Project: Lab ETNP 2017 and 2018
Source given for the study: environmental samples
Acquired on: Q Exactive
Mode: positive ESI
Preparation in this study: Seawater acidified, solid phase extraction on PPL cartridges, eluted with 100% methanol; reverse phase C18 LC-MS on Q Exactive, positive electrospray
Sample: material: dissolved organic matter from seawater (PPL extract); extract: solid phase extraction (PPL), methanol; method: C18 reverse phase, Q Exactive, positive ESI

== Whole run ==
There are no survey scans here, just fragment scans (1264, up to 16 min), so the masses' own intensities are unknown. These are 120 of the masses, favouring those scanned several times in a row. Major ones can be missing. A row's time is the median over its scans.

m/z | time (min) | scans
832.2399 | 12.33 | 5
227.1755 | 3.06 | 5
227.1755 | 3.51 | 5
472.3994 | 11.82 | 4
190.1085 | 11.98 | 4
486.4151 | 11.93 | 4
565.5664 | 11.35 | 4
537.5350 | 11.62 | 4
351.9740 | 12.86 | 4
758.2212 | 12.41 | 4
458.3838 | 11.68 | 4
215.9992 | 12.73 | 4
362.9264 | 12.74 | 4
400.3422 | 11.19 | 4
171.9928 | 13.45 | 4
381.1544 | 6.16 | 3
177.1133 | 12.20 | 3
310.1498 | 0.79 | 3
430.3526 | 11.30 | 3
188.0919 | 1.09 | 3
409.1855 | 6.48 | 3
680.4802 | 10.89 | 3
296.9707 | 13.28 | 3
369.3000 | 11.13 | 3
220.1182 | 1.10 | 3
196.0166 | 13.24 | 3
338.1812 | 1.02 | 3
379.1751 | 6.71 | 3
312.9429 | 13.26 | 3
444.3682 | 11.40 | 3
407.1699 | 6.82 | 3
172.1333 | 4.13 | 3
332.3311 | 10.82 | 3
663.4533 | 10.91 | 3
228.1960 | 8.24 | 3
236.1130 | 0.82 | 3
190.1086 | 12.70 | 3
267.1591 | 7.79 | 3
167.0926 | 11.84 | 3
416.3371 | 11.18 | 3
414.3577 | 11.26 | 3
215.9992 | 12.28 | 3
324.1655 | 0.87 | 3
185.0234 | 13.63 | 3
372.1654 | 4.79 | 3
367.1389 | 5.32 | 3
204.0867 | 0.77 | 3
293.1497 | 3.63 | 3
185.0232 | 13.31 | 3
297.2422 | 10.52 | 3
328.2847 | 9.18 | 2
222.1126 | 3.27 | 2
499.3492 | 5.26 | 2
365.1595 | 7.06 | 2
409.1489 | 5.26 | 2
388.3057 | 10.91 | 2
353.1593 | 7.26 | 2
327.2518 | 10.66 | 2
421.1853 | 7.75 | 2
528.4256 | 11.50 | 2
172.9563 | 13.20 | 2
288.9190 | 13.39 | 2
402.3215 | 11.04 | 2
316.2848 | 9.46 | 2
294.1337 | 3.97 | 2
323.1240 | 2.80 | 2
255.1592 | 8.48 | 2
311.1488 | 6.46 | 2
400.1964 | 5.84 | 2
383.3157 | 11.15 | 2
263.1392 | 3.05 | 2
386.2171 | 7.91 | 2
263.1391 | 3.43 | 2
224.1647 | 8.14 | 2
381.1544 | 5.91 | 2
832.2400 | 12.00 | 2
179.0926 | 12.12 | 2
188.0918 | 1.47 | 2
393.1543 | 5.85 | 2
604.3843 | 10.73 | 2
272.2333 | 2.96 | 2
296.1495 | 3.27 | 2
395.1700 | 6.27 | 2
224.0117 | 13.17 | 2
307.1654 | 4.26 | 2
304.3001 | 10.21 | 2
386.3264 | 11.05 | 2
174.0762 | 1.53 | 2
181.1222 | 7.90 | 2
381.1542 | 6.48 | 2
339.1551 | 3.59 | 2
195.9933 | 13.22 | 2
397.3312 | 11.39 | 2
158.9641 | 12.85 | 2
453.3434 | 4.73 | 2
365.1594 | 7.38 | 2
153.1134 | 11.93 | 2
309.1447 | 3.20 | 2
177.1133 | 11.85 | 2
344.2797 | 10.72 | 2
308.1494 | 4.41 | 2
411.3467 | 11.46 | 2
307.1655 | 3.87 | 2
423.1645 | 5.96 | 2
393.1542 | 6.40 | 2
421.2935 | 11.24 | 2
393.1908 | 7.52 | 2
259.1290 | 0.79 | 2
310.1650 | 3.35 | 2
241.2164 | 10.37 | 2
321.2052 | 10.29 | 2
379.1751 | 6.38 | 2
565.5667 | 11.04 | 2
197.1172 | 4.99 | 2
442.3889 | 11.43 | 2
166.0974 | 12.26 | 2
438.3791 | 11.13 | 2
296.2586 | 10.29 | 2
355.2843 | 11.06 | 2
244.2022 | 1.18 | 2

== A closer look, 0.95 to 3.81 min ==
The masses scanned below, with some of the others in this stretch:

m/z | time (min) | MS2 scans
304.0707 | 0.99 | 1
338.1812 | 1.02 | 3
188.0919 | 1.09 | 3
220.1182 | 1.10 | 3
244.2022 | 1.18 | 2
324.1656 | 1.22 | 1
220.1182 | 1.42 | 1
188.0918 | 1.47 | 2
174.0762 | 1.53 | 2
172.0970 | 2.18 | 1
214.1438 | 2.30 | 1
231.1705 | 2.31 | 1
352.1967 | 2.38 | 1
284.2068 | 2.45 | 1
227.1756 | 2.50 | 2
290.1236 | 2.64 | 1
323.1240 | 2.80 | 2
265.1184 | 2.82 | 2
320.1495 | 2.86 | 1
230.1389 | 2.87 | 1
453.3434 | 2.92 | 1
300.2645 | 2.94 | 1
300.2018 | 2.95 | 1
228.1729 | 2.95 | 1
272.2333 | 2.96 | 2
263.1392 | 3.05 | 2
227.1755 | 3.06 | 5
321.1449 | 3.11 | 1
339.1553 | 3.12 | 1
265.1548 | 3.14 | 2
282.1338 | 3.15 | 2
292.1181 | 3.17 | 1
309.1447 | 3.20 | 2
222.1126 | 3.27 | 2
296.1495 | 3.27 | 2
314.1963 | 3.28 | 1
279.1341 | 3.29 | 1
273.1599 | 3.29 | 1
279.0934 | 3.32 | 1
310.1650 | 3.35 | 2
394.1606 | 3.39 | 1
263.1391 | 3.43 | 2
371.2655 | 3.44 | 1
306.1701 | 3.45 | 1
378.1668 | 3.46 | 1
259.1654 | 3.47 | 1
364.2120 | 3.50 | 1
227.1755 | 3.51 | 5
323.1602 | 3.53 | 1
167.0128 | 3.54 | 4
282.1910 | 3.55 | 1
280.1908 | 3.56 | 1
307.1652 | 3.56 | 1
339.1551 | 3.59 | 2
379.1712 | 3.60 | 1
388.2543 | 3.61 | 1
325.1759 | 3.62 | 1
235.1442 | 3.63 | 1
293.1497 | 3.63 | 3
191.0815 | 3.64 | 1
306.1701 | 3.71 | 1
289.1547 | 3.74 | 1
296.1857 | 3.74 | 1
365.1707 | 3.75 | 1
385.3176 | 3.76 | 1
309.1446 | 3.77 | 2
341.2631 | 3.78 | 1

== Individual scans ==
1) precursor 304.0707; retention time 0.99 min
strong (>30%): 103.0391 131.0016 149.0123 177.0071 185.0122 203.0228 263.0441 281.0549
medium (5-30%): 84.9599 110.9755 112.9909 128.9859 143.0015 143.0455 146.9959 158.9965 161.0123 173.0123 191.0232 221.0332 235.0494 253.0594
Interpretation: Likely metal adduct ion. (p = 0.51)

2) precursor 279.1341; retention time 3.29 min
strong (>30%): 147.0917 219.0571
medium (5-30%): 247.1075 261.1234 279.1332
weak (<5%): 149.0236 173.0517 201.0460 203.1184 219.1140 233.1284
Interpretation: Losses from the precursor: C5H8O4 to 147.0917. [M+H]+ of C14H18N2O4; best candidate, uncertain: alpha-ribazole, Cc1cc2ncn(C3OC(CO)C(O)C3O)c2cc1C. (p = 0.65). Class: Nucleoside and nucleotide analogues.
Structure candidates for C14H18N2O4 [M+H]+, most likely first:
- alpha-ribazole, Cc1cc2ncn(C3OC(CO)C(O)C3O)c2cc1C 65%
- something else 35%

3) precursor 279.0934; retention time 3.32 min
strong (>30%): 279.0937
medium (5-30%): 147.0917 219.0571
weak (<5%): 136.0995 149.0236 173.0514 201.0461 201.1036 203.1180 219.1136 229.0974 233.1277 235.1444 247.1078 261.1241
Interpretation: Best ion formula, uncertain: C18H16OP+.

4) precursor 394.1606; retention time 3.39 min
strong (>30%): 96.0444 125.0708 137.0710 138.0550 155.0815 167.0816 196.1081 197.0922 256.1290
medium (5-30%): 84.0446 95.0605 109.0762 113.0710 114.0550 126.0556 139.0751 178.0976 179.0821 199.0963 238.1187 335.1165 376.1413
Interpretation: Best ion formula, uncertain: C18H24N3O7+. (p = 0.60)

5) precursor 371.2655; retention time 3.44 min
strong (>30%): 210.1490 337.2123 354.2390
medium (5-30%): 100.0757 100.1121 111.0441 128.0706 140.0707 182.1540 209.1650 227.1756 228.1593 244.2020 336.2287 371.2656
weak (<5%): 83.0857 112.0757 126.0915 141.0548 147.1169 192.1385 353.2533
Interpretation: Losses from the precursor: NH3 to 354.2390. Likely N'-[6-[(6-amino-6-oxohexanoyl)amino]hexyl]hexanediamide, NC(=O)CCCCC(=O)NCCCCCCNC(=O)CCCCC(N)=O (C18H34N4O4, [M+H]+). (p = 0.76).
Structure candidates for C18H34N4O4 [M+H]+, most likely first:
- N'-[6-[(6-amino-6-oxohexanoyl)amino]hexyl]hexanediamide, NC(=O)CCCCC(=O)NCCCCCCNC(=O)CCCCC(N)=O 76%
- something else 24%

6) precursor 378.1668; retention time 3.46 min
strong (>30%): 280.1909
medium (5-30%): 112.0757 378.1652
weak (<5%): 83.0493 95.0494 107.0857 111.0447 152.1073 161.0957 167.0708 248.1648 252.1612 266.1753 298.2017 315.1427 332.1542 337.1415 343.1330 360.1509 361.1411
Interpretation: Losses from the precursor: H3PO4 to 280.1909. Low-mass fragments fit 112.0757 C6H10NO+. No formula scored well. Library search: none.

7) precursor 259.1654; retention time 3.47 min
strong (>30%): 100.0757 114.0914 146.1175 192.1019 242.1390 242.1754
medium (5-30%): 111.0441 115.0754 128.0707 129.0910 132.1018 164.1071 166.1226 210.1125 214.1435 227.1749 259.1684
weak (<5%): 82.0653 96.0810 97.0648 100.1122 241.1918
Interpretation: Losses from the precursor: NH3 to 242.1390, CH3NO to 214.1435. Likely formula C12H22N2O4 ([M+H]+, ion C12H23N2O4+). (p = 0.88)

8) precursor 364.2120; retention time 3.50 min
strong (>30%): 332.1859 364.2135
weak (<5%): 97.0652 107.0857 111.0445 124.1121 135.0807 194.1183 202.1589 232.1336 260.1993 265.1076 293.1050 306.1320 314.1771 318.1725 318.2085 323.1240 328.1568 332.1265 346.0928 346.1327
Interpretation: Losses from the precursor: CH4O to 332.1859. Best ion formula, uncertain: C20H30NO5+. (p = 0.90)

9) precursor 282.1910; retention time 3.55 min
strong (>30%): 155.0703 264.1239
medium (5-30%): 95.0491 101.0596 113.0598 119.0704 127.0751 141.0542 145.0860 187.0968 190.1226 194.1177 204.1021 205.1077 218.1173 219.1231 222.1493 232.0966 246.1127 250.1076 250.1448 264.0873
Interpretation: The ion is C12H28NO6+. A better scan would help confirm this. (p = 0.95)

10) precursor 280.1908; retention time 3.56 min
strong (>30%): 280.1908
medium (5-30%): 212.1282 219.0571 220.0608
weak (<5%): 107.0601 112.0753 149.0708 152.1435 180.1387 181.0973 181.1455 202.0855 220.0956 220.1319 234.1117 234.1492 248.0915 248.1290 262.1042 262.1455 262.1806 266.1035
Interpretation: Losses from the precursor: H2O to 262.1806, C5H8 to 212.1282. Best ion formula, uncertain: C16H26NO3+. A better scan would help confirm this.

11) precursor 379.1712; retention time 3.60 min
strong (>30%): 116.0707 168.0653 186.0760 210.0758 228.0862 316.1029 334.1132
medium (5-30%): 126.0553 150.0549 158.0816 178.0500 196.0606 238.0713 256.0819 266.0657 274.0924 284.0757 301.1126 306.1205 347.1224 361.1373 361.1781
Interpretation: Losses from the precursor: C2H7N to 334.1132. Low-mass fragments fit 168.0653 C8H10NO3+, 158.0816 C7H12NO3+, 126.0553 C6H8NO2+, 116.0707 C5H10NO2+. No formula scored well. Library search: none.

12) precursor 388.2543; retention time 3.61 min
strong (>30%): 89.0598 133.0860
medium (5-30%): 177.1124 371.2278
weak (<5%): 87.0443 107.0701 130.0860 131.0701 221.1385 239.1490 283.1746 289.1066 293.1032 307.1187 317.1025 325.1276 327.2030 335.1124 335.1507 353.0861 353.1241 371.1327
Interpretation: Losses from the precursor: NH3 to 371.2278. Likely Octaethylene glycol, OCCOCCOCCOCCOCCOCCOCCOCCO (C16H34O9, [M+NH4]+). (p = 0.89). Class: Organooxygen compounds.
Structure candidates for C16H34O9 [M+NH4]+, most likely first:
- Octaethylene glycol, OCCOCCOCCOCCOCCOCCOCCOCCO 89%
- something else 11%

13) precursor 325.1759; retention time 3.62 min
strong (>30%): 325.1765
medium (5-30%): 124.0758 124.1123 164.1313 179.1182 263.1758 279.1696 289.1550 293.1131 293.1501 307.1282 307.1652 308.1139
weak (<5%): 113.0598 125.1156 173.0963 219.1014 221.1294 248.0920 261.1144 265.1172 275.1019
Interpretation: Likely formula C16H24N2O5 ([M+H]+, ion C16H25N2O5+). (p = 0.82)

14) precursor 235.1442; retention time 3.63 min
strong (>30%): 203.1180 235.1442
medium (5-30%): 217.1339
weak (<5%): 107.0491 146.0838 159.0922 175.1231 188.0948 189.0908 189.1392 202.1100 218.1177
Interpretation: Likely formula C13H18N2O2 ([M+H]+, ion C13H19N2O2+). (p = 0.74)

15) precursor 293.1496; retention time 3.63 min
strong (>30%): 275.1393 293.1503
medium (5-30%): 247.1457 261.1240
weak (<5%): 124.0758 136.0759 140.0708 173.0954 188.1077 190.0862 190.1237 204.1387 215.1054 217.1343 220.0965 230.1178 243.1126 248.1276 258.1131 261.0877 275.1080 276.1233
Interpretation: The ion is C15H21N2O4+. (p = 0.99)

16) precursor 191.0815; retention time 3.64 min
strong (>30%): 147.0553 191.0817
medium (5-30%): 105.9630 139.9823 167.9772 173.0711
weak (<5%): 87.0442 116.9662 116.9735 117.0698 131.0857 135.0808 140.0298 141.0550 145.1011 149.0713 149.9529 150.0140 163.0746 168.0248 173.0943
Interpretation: The ion is C10H11N2O2+. (p = 1.00).
Structure candidates for C10H10N2O2 [M+H]+, most likely first:
- 3-(2-Hydroxyethyl)quinazolin-4(3H)-one, O=c1c2ccccc2ncn1CCO 10%
- something else 90%

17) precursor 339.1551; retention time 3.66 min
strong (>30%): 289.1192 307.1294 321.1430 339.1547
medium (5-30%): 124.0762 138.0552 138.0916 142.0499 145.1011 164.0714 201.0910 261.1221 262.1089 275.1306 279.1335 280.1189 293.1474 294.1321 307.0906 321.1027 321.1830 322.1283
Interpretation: Losses from the precursor: NH3 to 322.1283, CH4O to 307.1294, C2H4O2 to 279.1335. Best ion formula, uncertain: C16H23N2O6+. (p = 0.80).
Structure candidates, most likely first:
- Pyriferine b, C=C1CCC(OC)C(=O)C1=C(O)C1(C)NC(=O)CCC(N)C(=O)O1 as [M+H]+ 42%
- Pyriferine A, COC1CCC(C)(O)C(=C(O)C2(C)NC(=O)CCC(N)C(=O)O2)C1=O as [M+H-H2O]+ 11%
- something else 47%

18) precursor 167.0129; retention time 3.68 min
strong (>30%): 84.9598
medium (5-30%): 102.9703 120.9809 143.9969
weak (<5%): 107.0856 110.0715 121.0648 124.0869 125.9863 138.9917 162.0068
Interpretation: Likely inorganic or metal-containing ion. (p = 0.80)

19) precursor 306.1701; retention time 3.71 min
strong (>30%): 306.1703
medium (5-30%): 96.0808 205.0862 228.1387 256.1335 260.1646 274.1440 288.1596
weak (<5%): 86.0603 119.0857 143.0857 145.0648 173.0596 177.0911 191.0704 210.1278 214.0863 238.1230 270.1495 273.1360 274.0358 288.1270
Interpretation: Likely formula C17H23NO4 ([M+H]+, ion C17H24NO4+). (p = 0.89)

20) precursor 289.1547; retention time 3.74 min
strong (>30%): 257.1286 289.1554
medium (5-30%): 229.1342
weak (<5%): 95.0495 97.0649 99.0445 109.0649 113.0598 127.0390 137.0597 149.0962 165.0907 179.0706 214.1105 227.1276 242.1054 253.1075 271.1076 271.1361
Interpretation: The ion is C16H21N2O3+. (p = 1.00)

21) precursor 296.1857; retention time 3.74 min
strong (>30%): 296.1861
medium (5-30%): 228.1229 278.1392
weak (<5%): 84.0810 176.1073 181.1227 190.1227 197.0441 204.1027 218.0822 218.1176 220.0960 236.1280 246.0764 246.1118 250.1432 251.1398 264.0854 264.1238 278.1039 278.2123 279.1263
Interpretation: Losses from the precursor: C2H6O to 250.1432, C5H8 to 228.1229. Best ion formula, uncertain: C16H26NO4+. A better scan would help confirm this.

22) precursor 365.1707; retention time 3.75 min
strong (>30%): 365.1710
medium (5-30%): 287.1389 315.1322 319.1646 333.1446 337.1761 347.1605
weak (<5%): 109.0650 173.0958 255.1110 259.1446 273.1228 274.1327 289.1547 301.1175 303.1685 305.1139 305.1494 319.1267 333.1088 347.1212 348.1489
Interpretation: The ion is C18H25N2O6+. (p = 0.98)

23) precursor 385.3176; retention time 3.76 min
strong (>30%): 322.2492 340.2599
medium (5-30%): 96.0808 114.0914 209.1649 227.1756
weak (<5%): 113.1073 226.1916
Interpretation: Losses from the precursor: C2H7N to 340.2599. Low-mass fragments fit 114.0914 C6H12NO+, 96.0808 C6H10N+. Formula candidates: C20H41N4O3+, score 0.79. If right, neutral C20H40N4O3, [M+H]+. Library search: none.

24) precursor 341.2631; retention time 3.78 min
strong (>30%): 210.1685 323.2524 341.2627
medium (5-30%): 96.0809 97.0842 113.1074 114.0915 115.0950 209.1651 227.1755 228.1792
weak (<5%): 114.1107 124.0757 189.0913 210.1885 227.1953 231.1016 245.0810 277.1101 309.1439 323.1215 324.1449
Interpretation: Losses from the precursor: H2O to 323.2524. Best ion formula, uncertain: C18H34N3O3+. What was isolated is the M+1 isotope of that ion.

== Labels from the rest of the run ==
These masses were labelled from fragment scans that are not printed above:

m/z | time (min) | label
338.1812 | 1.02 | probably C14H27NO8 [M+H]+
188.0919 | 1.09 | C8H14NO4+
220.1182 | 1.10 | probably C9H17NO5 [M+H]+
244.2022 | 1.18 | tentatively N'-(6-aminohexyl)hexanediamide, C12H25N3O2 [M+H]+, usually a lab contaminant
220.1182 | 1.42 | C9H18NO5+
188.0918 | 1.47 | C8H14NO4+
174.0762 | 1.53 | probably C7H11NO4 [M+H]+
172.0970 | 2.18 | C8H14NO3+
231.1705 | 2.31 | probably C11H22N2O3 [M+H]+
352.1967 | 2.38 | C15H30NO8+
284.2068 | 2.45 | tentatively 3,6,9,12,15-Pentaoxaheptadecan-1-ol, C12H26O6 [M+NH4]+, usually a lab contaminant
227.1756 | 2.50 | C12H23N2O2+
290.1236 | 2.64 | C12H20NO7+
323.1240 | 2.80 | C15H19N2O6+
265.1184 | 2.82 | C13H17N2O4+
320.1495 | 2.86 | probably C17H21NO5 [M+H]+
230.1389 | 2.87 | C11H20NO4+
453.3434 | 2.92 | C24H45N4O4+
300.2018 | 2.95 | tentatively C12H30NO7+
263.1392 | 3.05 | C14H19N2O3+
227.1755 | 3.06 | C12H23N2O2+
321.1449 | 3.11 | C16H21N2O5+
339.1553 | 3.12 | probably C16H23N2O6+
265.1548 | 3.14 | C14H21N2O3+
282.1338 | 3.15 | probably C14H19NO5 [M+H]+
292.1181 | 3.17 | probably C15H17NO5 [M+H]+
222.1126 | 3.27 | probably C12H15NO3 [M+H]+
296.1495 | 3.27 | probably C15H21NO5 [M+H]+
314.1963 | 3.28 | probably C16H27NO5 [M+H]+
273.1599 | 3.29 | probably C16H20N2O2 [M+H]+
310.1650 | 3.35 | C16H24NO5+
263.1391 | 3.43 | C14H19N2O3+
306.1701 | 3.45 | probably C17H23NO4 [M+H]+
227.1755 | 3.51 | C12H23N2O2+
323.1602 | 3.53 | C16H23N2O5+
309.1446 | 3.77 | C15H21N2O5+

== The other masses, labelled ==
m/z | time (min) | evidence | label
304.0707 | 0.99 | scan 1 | probably a metal adduct ion
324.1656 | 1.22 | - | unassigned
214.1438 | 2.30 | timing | probably [M+H-NH3]+ of the molecule that gives 231.1705 (C11H22N2O3)
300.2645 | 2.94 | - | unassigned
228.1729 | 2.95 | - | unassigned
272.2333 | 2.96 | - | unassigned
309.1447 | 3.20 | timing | probably [M+NH4]+ of the molecule that gives 292.1181 (C15H17NO5)
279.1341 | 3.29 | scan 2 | tentatively alpha-ribazole, C14H18N2O4 [M+H]+
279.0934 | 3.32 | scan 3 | tentatively C18H16OP+
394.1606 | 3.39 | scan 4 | tentatively C18H24N3O7+
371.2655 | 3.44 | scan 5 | likely N'-[6-[(6-amino-6-oxohexanoyl)amino]hexyl]hexanediamide, C18H34N4O4 [M+H]+, usually a lab contaminant
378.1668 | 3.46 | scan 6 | unassigned
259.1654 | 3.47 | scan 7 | probably C12H22N2O4 [M+H]+
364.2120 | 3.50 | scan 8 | tentatively C20H30NO5+
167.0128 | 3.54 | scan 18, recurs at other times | probably an inorganic or metal-containing ion (perhaps background, or a peak's tail)
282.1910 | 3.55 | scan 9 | probably C12H28NO6+
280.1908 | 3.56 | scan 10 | tentatively C16H26NO3+
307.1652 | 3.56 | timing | probably [M+H-H2O]+ of the molecule that gives 325.1759 (C16H24N2O5)
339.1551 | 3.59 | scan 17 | tentatively C16H23N2O6+
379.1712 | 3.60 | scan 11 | unassigned
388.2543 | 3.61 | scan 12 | likely Octaethylene glycol, C16H34O9 [M+NH4]+, usually a lab contaminant
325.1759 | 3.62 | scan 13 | probably C16H24N2O5 [M+H]+
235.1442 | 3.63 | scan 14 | probably C13H18N2O2 [M+H]+
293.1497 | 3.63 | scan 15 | C15H21N2O4+
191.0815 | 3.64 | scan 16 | C10H11N2O2+
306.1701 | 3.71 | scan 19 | probably C17H23NO4 [M+H]+
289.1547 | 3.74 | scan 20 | C16H21N2O3+
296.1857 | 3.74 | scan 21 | tentatively C16H26NO4+
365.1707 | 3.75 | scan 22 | C18H25N2O6+
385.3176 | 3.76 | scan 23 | unassigned
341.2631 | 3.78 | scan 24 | perhaps an isotope peak of C18H34N3O3+

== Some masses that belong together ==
- At 2.31 min, 2 masses probably come from one molecule, C11H22N2O3: 231.1705 [M+H]+ and 214.1438 [M+H-NH3]+.
- At 3.17 min, 2 masses probably come from one molecule, C15H17NO5: 292.1181 [M+H]+ and 309.1447 [M+NH4]+.
- At 3.62 min, 2 masses probably come from one molecule, C16H24N2O5: 325.1759 [M+H]+ and 307.1652 [M+H-H2O]+.